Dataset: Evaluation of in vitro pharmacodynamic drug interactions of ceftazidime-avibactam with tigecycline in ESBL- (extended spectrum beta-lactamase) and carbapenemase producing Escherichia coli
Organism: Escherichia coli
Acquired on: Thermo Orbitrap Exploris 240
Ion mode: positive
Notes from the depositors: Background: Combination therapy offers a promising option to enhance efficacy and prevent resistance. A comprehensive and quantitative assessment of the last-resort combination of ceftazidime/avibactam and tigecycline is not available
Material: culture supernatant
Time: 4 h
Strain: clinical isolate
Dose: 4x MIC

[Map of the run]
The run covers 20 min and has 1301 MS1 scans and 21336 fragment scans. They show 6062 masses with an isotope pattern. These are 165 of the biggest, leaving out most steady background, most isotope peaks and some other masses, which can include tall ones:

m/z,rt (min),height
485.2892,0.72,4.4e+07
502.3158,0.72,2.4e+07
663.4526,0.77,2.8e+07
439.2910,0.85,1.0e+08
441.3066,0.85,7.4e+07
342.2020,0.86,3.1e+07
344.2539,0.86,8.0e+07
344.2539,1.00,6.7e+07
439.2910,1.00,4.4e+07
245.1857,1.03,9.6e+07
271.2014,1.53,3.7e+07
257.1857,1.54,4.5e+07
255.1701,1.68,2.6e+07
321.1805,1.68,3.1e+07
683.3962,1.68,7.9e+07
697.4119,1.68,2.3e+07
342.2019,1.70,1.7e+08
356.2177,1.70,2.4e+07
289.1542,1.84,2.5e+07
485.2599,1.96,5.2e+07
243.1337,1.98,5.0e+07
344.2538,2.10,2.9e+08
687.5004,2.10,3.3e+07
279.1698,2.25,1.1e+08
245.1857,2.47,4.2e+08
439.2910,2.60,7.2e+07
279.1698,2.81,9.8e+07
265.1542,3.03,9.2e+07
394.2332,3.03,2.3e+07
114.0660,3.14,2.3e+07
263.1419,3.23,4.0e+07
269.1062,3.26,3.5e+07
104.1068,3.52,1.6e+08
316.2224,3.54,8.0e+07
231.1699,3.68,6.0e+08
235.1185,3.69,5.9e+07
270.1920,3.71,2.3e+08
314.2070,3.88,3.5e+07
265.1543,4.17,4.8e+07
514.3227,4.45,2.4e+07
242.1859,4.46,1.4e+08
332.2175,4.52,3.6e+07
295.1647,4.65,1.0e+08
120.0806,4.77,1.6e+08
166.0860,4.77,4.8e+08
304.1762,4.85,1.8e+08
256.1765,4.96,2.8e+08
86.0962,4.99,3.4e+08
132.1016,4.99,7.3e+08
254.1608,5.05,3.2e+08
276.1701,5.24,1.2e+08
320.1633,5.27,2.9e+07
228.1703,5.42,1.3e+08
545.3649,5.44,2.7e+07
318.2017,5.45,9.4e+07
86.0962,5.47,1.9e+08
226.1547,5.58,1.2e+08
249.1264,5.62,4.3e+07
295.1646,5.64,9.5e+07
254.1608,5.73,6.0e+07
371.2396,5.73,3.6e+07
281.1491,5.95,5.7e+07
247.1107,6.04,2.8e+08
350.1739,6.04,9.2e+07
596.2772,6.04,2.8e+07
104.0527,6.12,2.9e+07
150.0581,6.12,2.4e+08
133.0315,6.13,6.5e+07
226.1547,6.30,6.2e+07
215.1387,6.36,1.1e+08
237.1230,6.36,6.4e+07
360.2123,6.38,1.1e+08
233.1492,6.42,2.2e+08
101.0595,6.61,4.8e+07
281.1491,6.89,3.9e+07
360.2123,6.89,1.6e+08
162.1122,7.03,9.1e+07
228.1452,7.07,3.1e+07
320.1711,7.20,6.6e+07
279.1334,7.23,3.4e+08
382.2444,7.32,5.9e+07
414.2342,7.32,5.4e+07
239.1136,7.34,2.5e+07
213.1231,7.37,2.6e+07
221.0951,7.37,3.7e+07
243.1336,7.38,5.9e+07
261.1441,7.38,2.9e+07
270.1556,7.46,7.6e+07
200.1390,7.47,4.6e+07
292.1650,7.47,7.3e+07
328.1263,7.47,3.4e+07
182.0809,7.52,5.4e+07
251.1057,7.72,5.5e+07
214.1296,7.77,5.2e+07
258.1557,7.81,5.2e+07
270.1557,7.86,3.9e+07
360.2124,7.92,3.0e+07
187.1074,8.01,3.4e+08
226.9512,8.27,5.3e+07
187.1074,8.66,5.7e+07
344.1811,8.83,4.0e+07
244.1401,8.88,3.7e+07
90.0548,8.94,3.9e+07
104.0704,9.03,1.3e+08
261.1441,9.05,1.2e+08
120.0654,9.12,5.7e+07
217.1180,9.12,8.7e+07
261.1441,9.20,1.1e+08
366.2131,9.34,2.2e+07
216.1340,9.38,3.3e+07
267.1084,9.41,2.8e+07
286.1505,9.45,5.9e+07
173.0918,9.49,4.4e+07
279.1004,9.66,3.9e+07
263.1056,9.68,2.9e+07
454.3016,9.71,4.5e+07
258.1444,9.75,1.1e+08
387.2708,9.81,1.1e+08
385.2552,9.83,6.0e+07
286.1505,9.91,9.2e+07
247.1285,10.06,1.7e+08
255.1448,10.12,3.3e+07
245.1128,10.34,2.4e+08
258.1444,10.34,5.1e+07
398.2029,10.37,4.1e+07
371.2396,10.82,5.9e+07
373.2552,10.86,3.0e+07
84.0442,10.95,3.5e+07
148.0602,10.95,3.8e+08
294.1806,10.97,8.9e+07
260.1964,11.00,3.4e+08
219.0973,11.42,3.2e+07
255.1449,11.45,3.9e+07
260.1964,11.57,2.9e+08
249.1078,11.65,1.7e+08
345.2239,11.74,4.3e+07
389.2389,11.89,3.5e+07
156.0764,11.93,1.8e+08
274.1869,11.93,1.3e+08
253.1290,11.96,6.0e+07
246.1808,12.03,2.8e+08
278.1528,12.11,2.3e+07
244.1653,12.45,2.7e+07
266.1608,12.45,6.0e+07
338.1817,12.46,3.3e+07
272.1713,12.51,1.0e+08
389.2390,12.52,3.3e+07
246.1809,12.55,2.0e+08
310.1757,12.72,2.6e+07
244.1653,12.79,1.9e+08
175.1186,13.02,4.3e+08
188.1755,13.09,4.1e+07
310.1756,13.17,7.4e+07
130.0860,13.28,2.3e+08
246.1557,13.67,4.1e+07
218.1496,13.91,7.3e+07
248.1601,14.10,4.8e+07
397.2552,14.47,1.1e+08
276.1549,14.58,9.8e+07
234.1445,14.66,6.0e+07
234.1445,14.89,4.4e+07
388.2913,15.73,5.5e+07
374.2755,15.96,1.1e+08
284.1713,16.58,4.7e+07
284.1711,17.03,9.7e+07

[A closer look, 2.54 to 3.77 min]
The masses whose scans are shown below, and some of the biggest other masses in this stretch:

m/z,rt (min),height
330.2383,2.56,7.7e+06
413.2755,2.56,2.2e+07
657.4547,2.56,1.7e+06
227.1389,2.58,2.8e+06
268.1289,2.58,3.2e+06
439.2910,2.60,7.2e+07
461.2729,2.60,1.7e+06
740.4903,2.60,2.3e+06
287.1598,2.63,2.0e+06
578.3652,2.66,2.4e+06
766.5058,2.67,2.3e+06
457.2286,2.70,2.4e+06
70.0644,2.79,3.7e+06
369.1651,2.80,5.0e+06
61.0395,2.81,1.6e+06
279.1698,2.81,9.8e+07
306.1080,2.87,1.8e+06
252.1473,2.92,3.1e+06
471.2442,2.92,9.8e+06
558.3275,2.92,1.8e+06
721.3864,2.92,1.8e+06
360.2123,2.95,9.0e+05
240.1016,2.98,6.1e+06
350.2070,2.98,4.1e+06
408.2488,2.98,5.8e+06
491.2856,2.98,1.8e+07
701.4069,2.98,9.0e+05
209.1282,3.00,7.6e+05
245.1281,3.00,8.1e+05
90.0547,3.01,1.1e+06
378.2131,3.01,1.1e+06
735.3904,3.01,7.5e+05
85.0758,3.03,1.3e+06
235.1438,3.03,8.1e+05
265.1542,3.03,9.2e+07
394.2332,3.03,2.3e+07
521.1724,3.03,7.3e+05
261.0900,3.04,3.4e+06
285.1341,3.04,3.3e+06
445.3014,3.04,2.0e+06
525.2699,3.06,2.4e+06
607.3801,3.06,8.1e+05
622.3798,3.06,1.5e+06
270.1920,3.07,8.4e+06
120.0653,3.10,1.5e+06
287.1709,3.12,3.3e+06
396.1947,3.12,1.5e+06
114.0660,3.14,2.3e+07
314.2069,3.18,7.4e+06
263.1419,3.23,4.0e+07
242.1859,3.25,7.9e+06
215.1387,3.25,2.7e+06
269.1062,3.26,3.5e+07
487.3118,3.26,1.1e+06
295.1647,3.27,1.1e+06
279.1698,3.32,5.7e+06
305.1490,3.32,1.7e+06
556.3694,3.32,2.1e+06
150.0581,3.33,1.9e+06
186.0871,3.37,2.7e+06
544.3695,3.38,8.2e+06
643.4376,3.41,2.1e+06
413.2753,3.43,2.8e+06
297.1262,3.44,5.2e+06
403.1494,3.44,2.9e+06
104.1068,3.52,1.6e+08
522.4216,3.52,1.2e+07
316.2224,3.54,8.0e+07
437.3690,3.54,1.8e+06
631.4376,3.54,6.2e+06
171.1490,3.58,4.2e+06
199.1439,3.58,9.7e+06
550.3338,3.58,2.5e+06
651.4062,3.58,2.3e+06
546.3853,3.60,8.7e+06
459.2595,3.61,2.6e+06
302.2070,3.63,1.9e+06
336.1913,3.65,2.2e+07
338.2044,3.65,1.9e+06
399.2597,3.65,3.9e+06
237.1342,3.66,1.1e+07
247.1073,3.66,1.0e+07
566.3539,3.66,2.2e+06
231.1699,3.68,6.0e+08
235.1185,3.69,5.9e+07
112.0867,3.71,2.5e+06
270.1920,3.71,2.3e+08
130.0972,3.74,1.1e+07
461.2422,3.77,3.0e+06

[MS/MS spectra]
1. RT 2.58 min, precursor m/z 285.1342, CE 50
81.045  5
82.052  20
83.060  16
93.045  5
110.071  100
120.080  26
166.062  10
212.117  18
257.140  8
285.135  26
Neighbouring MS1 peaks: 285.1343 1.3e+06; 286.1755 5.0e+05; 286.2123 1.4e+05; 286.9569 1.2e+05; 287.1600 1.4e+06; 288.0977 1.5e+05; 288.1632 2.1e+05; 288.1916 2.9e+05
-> Likely CYCLO(-HIS-PHE), O=C1NC(Cc2cnc[nH]2)C(=O)NC1Cc1ccccc1 or a close isomer (C15H16N4O2, [M+H]+).
Assigned peaks:
  81.045: C4H5N2+
  83.060: C4H7N2+
  93.045: C5H5N2+
  110.071: C5H8N3+
  120.080: C8H10N+
  166.062: C7H8N3O2+
  212.117: C13H14N3+ loss of C2H3NO2
  257.140: C14H17N4O+ loss of CO
  285.135: precursor

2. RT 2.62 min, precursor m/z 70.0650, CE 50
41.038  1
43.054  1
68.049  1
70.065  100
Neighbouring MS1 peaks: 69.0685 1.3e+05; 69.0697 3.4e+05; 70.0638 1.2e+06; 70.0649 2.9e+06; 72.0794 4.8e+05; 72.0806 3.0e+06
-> Composition C4H8N+; not identified further.
Assigned peaks:
  41.038: C3H5+ loss of CH3N
  43.054: C3H7+ loss of HCN
  70.065: precursor

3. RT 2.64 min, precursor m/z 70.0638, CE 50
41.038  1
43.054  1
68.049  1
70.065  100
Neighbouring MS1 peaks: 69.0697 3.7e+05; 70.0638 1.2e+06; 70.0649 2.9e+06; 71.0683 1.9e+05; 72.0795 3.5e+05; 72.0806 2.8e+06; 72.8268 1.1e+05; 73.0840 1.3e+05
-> Best ion formula, uncertain: C4H8N+.
Assigned peaks:
  41.038: C3H5+ loss of CH3N
  43.054: C3H7+ loss of HCN
  70.065: precursor

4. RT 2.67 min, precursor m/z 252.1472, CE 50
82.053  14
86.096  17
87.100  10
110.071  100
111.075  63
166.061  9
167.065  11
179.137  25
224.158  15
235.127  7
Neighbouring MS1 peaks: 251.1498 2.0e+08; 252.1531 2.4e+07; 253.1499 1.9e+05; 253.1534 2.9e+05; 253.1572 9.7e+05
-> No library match. Formula: undetermined. Fragments with one fitting formula: 110.071 C5H8N3+, 86.096 C5H12N+. Possible markers: 110.071 (histidine immonium), 86.096 (leucine or isoleucine immonium). The spectrum may be mixed.

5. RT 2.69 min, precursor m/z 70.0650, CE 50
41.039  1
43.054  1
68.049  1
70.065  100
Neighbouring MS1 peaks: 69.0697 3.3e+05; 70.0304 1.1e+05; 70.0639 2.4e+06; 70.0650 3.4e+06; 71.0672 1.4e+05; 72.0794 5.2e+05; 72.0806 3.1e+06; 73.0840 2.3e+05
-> Composition C4H8N+; not identified further. Possibly formed in the source.
Assigned peaks:
  41.039: C3H5+ loss of CH3N
  43.054: C3H7+ loss of HCN
  70.065: precursor

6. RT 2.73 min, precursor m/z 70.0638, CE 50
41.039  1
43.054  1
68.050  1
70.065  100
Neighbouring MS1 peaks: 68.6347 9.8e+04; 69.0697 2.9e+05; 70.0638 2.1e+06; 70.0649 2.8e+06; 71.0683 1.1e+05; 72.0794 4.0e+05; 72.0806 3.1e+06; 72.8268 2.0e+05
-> Best ion formula, uncertain: C4H8N+.
Assigned peaks:
  41.039: C3H5+ loss of CH3N
  43.054: C3H7+ loss of HCN
  70.065: precursor

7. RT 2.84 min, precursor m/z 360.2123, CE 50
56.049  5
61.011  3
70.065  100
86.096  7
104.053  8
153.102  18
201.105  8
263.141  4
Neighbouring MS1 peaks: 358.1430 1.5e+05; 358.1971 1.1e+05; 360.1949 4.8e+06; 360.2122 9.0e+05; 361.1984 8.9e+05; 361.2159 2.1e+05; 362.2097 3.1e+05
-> Ion C16H30N3O6+, likely [M+H]+ of C16H29N3O6; structure open. The spectrum may be mixed.
Assigned peaks:
  56.049: C3H6N+
  70.065: C4H8N+
  86.096: C5H12N+
  153.102: C8H13N2O+

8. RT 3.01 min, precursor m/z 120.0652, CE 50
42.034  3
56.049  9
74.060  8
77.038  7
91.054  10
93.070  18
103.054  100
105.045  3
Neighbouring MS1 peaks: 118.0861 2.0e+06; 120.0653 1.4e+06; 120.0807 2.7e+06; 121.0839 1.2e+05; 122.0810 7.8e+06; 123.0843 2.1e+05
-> Composition C4H10NO3+; not identified further. The spectrum may be mixed.

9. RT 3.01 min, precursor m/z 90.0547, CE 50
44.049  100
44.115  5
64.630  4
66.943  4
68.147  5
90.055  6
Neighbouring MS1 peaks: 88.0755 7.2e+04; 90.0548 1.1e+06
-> Ion C3H8NO2+, likely [M+H]+ of C3H7NO2; structure open. Likely class: Carboxylic acids and derivatives. A better scan would help confirm this.
Assigned peaks:
  44.049: C2H6N+ loss of CH2O2
  90.055: precursor
Chance of each structure for C3H7NO2 [M+H]+:
  Alanine, CC(N)C(=O)O, p=0.46
  Sarcosine, CNCC(=O)O, p=0.12
  none of these, p=0.42

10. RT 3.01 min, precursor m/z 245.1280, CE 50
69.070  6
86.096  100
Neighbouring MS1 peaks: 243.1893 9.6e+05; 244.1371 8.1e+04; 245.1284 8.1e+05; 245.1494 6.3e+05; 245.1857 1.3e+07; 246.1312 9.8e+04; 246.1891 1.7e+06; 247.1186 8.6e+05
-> [M+H]+ of C14H16N2O2; a weak lead is cyclo(L-Phe-D-Pro), O=C1NC(Cc2ccccc2)C(=O)N2CCCC12 or something close to it. The spectrum may be mixed.
Assigned peaks:
  69.070: C5H9+
  86.096: C5H12N+
Chance of each structure for C14H16N2O2 [M+H]+:
  cyclo(L-Phe-D-Pro), O=C1NC(Cc2ccccc2)C(=O)N2CCCC12, p=0.33
  none of these, p=0.67

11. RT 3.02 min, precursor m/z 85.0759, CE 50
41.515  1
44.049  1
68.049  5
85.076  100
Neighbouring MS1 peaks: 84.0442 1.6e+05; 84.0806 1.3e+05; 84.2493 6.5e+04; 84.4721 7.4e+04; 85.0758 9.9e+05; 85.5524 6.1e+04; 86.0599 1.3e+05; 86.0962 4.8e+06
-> Ion C4H9N2+, likely [M+H]+ of C4H8N2; structure open.
Assigned peaks:
  44.049: C2H6N+ loss of C2H3N
  68.049: C4H6N+ loss of NH3
  85.076: precursor

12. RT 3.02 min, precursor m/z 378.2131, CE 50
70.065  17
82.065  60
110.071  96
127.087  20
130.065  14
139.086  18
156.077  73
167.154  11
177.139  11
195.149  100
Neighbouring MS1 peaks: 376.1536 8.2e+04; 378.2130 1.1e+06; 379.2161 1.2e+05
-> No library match. Formula candidates: C18H28N5O4+, score 0.84. Top candidate: [M+H]+ of C18H27N5O4. If C18H28N5O4+: assigned product ions: 195.149 C11H19N2O+, 177.139 C11H17N2+, 167.154 C10H19N2+, 156.077 C6H10N3O2+, 139.086 C7H11N2O+, 130.065 C9H8N+, 127.087 C6H11N2O+, 110.071 C5H8N3+, 82.065 C5H8N+, 70.065 C4H8N+.

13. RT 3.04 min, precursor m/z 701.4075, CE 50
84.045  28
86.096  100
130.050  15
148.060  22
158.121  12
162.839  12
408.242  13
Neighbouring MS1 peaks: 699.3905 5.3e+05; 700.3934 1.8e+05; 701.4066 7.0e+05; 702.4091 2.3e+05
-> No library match. Formula candidates: C41H54FN4O5+, score 0.31. Fragments with one fitting formula: 148.060 C5H10NO4+, 130.050 C5H8NO3+, 86.096 C5H12N+, 84.045 C4H6NO+. Possible markers: 86.096 (leucine or isoleucine immonium), 84.045 (glutamate or glutamine fragment).

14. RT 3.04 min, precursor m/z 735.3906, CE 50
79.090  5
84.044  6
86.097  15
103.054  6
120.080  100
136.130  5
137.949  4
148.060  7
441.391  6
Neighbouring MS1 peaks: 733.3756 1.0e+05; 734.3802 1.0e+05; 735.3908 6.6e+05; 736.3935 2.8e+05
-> Best ion formula, uncertain: C35H55N6O11+.
Assigned peaks:
  84.044: C4H6NO+
  86.097: C5H12N+
  103.054: C8H7+
  120.080: C8H10N+
  148.060: C5H10NO4+
  441.391: C23H49N6O2+

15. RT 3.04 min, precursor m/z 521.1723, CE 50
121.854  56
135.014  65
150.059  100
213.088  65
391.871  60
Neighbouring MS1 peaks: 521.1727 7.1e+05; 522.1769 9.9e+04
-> Best ion formula, uncertain: C20H33N4O8S2+. A better scan would help confirm this.

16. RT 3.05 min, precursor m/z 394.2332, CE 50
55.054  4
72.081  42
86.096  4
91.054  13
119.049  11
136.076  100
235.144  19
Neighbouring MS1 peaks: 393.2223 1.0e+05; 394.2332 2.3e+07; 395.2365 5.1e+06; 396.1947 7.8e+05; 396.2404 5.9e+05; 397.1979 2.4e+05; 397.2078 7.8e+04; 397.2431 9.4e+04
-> [M+H]+ of C20H31N3O5; a weak lead is Tyr-Val-Leu, CC(C)CC(NC(=O)C(NC(=O)C(N)Cc1ccc(O)cc1)C(C)C)C(=O)O or something close to it.
Assigned peaks:
  72.081: C4H10N+
  86.096: C5H12N+
  91.054: C7H7+
  119.049: C8H7O+
  136.076: C8H10NO+
  235.144: C13H19N2O2+
Chance of each structure for C20H31N3O5 [M+H]+:
  Tyr-Val-Leu, CC(C)CC(NC(=O)C(NC(=O)C(N)Cc1ccc(O)cc1)C(C)C)C(=O)O, p=0.25
  Tyr-Val-Ile, CCC(C)C(NC(=O)C(NC(=O)C(N)Cc1ccc(O)cc1)C(C)C)C(=O)O, p=0.07
  none of these, p=0.68

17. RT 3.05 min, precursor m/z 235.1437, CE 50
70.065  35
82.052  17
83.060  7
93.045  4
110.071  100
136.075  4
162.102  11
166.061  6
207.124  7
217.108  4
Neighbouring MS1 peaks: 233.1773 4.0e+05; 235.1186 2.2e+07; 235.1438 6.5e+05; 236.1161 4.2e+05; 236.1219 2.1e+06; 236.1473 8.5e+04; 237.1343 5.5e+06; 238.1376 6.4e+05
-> Comes out with scan 16, whose fragments include this mass, so it may be a piece broken off in the ion source. Without that clue: Composition C13H19N2O2+; not identified further. Another ion of the same compound would help confirm this. The spectrum may be mixed.

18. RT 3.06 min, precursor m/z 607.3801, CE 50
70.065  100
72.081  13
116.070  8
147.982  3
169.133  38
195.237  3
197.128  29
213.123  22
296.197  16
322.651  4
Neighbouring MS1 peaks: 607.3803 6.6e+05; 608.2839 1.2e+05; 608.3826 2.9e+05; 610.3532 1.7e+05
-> [M+H]+ of C30H50N6O7; a weak lead is CC(C)C(NC(=O)C1CCCN1)C(=O)NC(C(=O)NC(C(=O)N1CCCC1C(=O)N1CCCC1C(=O)O)C(C)C)C(C)C or something close to it.
Assigned peaks:
  70.065: C4H8N+
  72.081: C4H10N+
  116.070: C5H10NO2+
  169.133: C9H17N2O+
  197.128: C10H17N2O2+
  213.123: C10H17N2O3+
  296.197: C15H26N3O3+

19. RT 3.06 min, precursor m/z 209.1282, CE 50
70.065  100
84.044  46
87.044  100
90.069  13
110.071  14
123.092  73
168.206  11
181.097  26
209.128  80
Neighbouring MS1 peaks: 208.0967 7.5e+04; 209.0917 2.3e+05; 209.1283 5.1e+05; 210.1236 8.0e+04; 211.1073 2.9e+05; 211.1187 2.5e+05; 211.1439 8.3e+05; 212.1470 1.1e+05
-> Best ion formula, uncertain: C11H17N2O2+.
Assigned peaks:
  70.065: C4H8N+
  84.044: C4H6NO+
  87.044: C4H7O2+
  123.092: C7H11N2+ loss of C4H6O2
  181.097: C9H13N2O2+ loss of C2H4
  209.128: precursor

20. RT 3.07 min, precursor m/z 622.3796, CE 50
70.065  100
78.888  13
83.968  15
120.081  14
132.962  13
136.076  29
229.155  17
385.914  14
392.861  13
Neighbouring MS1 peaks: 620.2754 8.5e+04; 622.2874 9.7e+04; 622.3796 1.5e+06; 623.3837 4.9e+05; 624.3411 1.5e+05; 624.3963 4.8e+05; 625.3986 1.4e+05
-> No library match. Formula: undetermined. Fragments with one fitting formula: 136.076 C8H10NO+, 120.081 C8H10N+, 70.065 C4H8N+. Possible markers: 136.076 (tyrosine immonium), 70.065 (proline immonium).

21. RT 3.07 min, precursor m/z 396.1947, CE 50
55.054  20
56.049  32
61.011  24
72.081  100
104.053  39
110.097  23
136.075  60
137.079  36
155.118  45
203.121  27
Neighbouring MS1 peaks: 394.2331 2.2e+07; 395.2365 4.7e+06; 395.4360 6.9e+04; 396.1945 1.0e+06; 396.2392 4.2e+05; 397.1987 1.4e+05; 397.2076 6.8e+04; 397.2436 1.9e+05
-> Likely Met-Val-Phe, CSCCC(N)C(=O)NC(C(=O)NC(Cc1ccccc1)C(=O)O)C(C)C or a close isomer (C19H29N3O4S, [M+H]+).
Assigned peaks:
  55.054: C4H7+
  56.049: C3H6N+
  61.011: C2H5S+
  72.081: C4H10N+
  104.053: C4H10NS+
  110.097: C7H12N+
  136.075: C8H10NO+
  155.118: C8H15N2O+
  203.121: C9H19N2OS+

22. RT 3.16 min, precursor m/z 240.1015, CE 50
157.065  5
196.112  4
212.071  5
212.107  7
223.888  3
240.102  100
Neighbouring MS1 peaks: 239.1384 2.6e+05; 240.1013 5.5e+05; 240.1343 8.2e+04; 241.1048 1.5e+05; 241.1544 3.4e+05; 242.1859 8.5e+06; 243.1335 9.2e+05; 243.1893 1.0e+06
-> Composition C15H14NO2+; not identified further.
Assigned peaks:
  157.065: C11H9O+ loss of C4H5NO
  196.112: C14H14N+ loss of CO2
  212.071: C13H10NO2+ loss of C2H4
  212.107: C14H14NO+ loss of CO
  240.102: precursor
Chance of each structure:
  3-aminospiro[benzo[c]chromene-6,1'-cyclopropane]-8-ol, Nc1ccc2c(c1)OC1(CC1)c1cc(O)ccc1-2 as [M+H]+, p=0.10
  5-(2,3-dihydro-1H-inden-5-yloxy)pyridine-3-carbaldehyde, O=Cc1cncc(Oc2ccc3c(c2)CCC3)c1 as [M+H]+, p=0.05
  CCn1c2c(c3cc(C(=O)O)ccc31)CCCC2=O as [M+H-H2O]+, p=0.03
  none of these, p=0.82

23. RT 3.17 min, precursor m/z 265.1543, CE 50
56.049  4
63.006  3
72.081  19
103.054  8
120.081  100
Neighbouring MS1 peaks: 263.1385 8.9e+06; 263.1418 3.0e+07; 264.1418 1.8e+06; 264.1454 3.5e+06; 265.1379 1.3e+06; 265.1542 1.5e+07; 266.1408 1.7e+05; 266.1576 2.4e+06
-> C14H20N2O3, [M+H]+: Phenylalanylvaline or an isomer (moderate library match). CC(C)C(NC(=O)C(N)Cc1ccccc1)C(=O)O Could also be Valylphenylalanine (CC(C)C(N)C(=O)NC(Cc1ccccc1)C(=O)O).
Assigned peaks:
  56.049: C3H6N+
  72.081: C4H10N+
  103.054: C8H7+
  120.081: C8H10N+

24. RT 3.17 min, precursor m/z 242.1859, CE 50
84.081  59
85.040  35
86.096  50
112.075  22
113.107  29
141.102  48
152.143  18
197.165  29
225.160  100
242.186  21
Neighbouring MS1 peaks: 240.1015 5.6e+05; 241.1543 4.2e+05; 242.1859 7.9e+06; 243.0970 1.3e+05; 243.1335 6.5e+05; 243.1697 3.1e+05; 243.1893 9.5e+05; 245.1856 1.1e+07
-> Ion C12H24N3O2+, likely [M+H]+ of C12H23N3O2; structure open.
Assigned peaks:
  84.081: C5H10N+
  85.040: C3H5N2O+
  86.096: C5H12N+
  112.075: C6H10NO+
  113.107: C6H13N2+
  141.102: C7H13N2O+
  152.143: C10H18N+ loss of C2H6N2O2
  197.165: C11H21N2O+ loss of CH3NO
  225.160: C12H21N2O2+ loss of NH3
  242.186: precursor
Chance of each structure for C12H23N3O2 [M+H]+:
  3-(4-aminobutyl)-6-(2-methylpropyl)piperazine-2,5-dione, CC(C)CC1NC(=O)C(CCCCN)NC1=O, p=0.34
  3-(4-aminobutyl)-6-[(2S)-butan-2-yl]piperazine-2,5-dione, CCC(C)C1NC(=O)C(CCCCN)NC1=O (in silico), p=0.12
  none of these, p=0.54

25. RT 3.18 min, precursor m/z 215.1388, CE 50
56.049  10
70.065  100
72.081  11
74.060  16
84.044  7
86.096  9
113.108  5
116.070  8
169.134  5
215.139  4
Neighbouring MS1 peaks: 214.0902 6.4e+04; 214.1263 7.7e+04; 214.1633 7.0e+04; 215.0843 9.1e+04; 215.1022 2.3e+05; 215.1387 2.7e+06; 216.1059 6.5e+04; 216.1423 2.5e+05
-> [M+H]+ of C10H18N2O3. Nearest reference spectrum H-Pro-Val-OH, CC(C)C(NC(=O)C1CCCN1)C(=O)O; the fit is partial, so an isomer is as likely.
Assigned peaks:
  70.065: C4H8N+
  72.081: C4H10N+
  74.060: C3H8NO+
  84.044: C4H6NO+
  86.096: C5H12N+
  116.070: C5H10NO2+ loss of C5H9NO
  169.134: C9H17N2O+ loss of CH2O2
  215.139: precursor

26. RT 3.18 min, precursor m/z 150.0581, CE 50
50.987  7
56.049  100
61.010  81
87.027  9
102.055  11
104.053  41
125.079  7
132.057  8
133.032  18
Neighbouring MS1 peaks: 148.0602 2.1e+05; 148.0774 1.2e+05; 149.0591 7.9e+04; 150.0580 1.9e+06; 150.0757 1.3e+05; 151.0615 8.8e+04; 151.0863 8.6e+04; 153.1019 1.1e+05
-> Putatively Methionine (C5H11NO2S, [M+H]+): CSCCC(N)C(=O)O.
Assigned peaks:
  56.049: C3H6N+ loss of C2H6O2S
  61.010: C2H5S+ loss of C3H7NO2
  102.055: C4H8NO2+ loss of CH4S
  104.053: C4H10NS+ loss of CH2O2
  133.032: C5H9O2S+ loss of NH3

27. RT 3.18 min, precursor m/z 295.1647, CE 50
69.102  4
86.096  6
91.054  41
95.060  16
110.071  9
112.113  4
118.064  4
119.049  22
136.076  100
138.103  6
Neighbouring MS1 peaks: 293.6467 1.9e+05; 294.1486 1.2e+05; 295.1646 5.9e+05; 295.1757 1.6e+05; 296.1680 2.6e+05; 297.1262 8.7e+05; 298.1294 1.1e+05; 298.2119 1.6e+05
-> Tentative: H-Tyr-Ile-OH (C15H22N2O4, [M+H]+), c1(CC(N)C(=O)NC(C(=O)O)C(C)CC)ccc(O)cc1, or a close isomer. Alternative with the same formula: H-Tyr-Leu-OH (CC(C)CC(NC(=O)C(N)Cc1ccc(O)cc1)C(=O)O).
Assigned peaks:
  86.096: C5H12N+
  91.054: C7H7+
  95.060: C5H7N2+
  118.064: C8H8N+
  119.049: C8H7O+
  136.076: C8H10NO+

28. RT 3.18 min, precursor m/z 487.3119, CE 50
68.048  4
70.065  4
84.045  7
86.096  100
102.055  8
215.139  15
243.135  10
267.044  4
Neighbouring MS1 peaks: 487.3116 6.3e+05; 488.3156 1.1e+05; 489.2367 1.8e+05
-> Composition C23H43N4O7+; not identified further.
Assigned peaks:
  70.065: C4H8N+
  84.045: C4H6NO+
  86.096: C5H12N+
  102.055: C4H8NO2+
  215.139: C10H19N2O3+

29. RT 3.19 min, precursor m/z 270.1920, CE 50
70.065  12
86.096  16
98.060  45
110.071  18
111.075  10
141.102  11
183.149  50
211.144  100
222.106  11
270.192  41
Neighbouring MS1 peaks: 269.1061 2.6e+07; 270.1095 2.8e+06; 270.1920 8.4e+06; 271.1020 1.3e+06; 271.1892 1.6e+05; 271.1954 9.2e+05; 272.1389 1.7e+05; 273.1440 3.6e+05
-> Ion C12H24N5O2+, likely [M+H]+ of C12H23N5O2; structure open. Likely class: Carboxylic acids and derivatives.
Assigned peaks:
  70.065: C4H8N+
  86.096: C5H12N+
  98.060: C5H8NO+
  110.071: C5H8N3+
  141.102: C7H13N2O+
  183.149: C10H19N2O+ loss of C2H5N3O
  211.144: C11H19N2O2+ loss of CH5N3
  270.192: precursor
Chance of each structure for C12H23N5O2 [M+H]+:
  cyclo(L-Leu-Arg), CC(C)CC1NC(=O)C(CCCNC(=N)N)NC1=O, p=0.44
  CCC(C)C1NC(=O)C(CCCNC(=N)N)NC1=O (in silico), p=0.07
  none of these, p=0.49

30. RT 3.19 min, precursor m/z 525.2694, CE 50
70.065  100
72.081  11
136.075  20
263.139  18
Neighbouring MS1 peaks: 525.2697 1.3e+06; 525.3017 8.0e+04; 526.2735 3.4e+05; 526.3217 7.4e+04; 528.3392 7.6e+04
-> Composition C28H37N4O6+; not identified further.
Assigned peaks:
  70.065: C4H8N+
  72.081: C4H10N+
  136.075: C8H10NO+
  263.139: C14H19N2O3+
Chance of each structure:
  CC(C)C(NC(=O)C(N)Cc1ccc(O)cc1)C(=O)N1CCCC1C(=O)NC(Cc1ccccc1)C(=O)O as [M+H]+ (in silico), p=0.08
  Prolylyphenylalanine, O=C(O)C(Cc1ccccc1)NC(=O)C1CCCN1 as [2M+H]+, p=0.04
  none of these, p=0.88

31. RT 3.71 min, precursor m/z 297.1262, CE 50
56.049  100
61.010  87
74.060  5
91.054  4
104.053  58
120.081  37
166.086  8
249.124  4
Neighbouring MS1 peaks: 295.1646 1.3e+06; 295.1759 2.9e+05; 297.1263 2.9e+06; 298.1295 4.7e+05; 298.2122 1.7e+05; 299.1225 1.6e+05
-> Level 3: C14H20N2O3S | [M+H]+ | H-Met-Phe-OH or isomer | CSCCC(N)C(=O)NC(Cc1ccccc1)C(=O)O.
Assigned peaks:
  56.049: C3H6N+
  61.010: C2H5S+
  74.060: C3H8NO+
  91.054: C7H7+
  104.053: C4H10NS+
  120.081: C8H10N+
  166.086: C9H12NO2+

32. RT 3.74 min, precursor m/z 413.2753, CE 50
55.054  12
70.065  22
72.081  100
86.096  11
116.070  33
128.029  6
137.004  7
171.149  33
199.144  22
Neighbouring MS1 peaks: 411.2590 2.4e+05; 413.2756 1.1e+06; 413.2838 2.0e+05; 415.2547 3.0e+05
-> Ion C20H37N4O5+, likely [M+H]+ of C20H36N4O5; structure open.
Assigned peaks:
  55.054: C4H7+
  70.065: C4H8N+
  72.081: C4H10N+
  86.096: C5H12N+
  116.070: C5H10NO2+
  171.149: C9H19N2O+
  199.144: C10H19N2O2+
Chance of each structure for C20H36N4O5 [M+H]+:
  CC(C)C(N)C(=O)NC(C(=O)NC(C(=O)N1CCCC1C(=O)O)C(C)C)C(C)C (in silico), p=0.21
  none of these, p=0.79

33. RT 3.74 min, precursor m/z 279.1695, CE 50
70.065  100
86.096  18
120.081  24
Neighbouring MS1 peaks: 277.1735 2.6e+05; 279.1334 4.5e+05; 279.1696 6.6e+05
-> Ion C15H23N2O3+, likely [M+H]+ of C15H22N2O3; structure open.
Assigned peaks:
  70.065: C4H8N+
  86.096: C5H12N+
  120.081: C8H10N+
Chance of each structure for C15H22N2O3 [M+H]+:
  H-Leu-Phe-OH, CC(C)CC(N)C(=O)NC(Cc1ccccc1)C(=O)O, p=0.06
  H-Ile-Phe, CCC(C)C(N)C(=O)NC(Cc1ccccc1)C(=O)O, p=0.05
  Phenylalanylisoleucine, CCC(C)C(NC(=O)C(N)Cc1ccccc1)C(=O)O, p=0.05
  H-Phe-Leu-OH, CC(C)CC(NC(=O)C(N)Cc1ccccc1)C(=O)O, p=0.04
  none of these, p=0.80

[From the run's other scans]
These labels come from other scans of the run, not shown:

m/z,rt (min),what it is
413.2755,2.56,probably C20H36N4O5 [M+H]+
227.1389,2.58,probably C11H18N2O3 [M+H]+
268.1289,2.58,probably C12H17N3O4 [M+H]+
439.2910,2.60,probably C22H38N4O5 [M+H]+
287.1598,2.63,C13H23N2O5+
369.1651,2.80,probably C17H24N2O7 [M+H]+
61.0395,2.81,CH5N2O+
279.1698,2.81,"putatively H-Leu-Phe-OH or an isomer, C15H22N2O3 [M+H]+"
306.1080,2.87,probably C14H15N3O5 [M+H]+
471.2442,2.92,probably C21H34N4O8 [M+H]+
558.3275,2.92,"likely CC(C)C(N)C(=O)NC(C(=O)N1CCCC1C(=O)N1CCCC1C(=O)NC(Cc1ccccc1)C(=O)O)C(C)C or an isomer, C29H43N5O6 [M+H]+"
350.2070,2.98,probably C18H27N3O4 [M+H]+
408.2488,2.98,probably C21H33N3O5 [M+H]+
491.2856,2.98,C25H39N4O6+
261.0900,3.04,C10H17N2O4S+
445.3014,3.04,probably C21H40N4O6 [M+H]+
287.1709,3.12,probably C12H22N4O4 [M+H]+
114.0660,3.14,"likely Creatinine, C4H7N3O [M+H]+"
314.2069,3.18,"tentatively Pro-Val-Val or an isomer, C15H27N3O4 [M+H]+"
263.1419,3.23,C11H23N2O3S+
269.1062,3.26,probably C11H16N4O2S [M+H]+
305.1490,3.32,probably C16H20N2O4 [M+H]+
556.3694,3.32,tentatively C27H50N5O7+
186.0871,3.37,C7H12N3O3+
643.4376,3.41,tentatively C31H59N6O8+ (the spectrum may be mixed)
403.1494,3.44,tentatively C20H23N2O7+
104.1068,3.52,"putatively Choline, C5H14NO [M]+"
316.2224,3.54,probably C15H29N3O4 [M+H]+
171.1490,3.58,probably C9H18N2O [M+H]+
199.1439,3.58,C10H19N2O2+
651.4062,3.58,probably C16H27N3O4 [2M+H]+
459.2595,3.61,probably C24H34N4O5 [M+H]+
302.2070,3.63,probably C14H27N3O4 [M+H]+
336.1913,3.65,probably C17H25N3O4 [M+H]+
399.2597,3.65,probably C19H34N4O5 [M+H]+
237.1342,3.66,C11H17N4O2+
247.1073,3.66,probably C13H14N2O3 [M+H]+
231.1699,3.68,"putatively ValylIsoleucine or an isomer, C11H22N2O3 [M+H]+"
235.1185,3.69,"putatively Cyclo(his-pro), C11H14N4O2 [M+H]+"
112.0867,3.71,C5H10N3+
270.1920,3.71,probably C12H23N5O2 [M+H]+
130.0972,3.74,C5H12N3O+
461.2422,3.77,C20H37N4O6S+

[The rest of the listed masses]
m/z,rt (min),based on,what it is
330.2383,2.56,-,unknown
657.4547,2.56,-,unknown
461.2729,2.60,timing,probably [M+Na]+ of the molecule that gives 439.2910 (C22H38N4O5)
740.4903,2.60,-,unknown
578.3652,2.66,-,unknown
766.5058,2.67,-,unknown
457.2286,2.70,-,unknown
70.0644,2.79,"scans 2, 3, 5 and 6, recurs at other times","C4H8N+ (perhaps background, or a peak's tail)"
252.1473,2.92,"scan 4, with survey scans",probably an isotope peak of 251.1499
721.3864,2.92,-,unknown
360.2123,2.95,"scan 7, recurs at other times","probably C16H29N3O6 [M+H]+ (the spectrum may be mixed) (perhaps background, or a peak's tail)"
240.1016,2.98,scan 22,C15H14NO2+
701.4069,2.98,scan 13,unknown
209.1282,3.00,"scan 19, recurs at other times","tentatively C11H17N2O2+ (perhaps background, or a peak's tail)"
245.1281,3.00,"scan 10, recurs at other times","tentatively cyclo(L-Phe-D-Pro) or an isomer, C14H16N2O2 [M+H]+ (the spectrum may be mixed) (perhaps background, or a peak's tail)"
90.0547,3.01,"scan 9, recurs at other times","probably C3H7NO2 [M+H]+ (perhaps background, or a peak's tail)"
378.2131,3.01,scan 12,unknown
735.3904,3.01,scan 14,tentatively C35H55N6O11+
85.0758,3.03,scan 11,probably C4H8N2 [M+H]+
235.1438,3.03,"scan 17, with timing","C13H19N2O2+, probably an in-source fragment of the molecule that gives 394.2332 (tentatively Tyr-Val-Leu or an isomer)"
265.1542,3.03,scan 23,"tentatively Phenylalanylvaline or an isomer, C14H20N2O3 [M+H]+"
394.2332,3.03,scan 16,"tentatively Tyr-Val-Leu or an isomer, C20H31N3O5 [M+H]+"
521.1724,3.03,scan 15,tentatively C20H33N4O8S2+
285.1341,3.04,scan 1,"likely CYCLO(-HIS-PHE) or an isomer, C15H16N4O2 [M+H]+"
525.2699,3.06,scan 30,C28H37N4O6+
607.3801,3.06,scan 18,"tentatively CC(C)C(NC(=O)C1CCCN1)C(=O)NC(C(=O)NC(C(=O)N1CCCC1C(=O)N1CCCC1C(=O)O)C(C)C)C(C)C or an isomer, C30H50N6O7 [M+H]+"
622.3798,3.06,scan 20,unknown
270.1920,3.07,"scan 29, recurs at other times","probably C12H23N5O2 [M+H]+ (perhaps background, or a peak's tail)"
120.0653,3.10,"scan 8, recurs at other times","probably C4H10NO3+ (the spectrum may be mixed) (perhaps background, or a peak's tail)"
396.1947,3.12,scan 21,"likely Met-Val-Phe or an isomer, C19H29N3O4S [M+H]+"
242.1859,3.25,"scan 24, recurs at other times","probably C12H23N3O2 [M+H]+ (perhaps background, or a peak's tail)"
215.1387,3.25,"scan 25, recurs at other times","tentatively H-Pro-Val-OH or an isomer, C10H18N2O3 [M+H]+ (perhaps background, or a peak's tail)"
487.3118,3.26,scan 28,C23H43N4O7+
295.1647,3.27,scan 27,"tentatively H-Tyr-Ile-OH or an isomer, C15H22N2O4 [M+H]+"
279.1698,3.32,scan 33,probably C15H22N2O3 [M+H]+
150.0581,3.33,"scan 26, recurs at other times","putatively Methionine, C5H11NO2S [M+H]+ (perhaps background, or a peak's tail)"
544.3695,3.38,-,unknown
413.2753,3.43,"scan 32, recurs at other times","probably C20H36N4O5 [M+H]+ (perhaps background, or a peak's tail)"
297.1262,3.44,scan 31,"tentatively H-Met-Phe-OH or an isomer, C14H20N2O3S [M+H]+"
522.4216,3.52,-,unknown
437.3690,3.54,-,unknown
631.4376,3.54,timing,probably [2M+H]+ of the molecule that gives 316.2224 (C15H29N3O4)
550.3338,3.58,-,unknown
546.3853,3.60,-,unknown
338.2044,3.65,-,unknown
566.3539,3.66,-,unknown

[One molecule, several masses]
- At 2.60 min, 2 masses probably come from one molecule, C22H38N4O5: 439.2910 [M+H]+ and 461.2729 [M+Na]+.
- At 3.03 min, 2 masses probably come from one molecule, tentatively Tyr-Val-Leu or an isomer (C20H31N3O5): 394.2332 [M+H]+ and 235.1438 fragment.
- At 3.54 min, 2 masses probably come from one molecule, C15H29N3O4: 316.2224 [M+H]+ and 631.4376 [2M+H]+.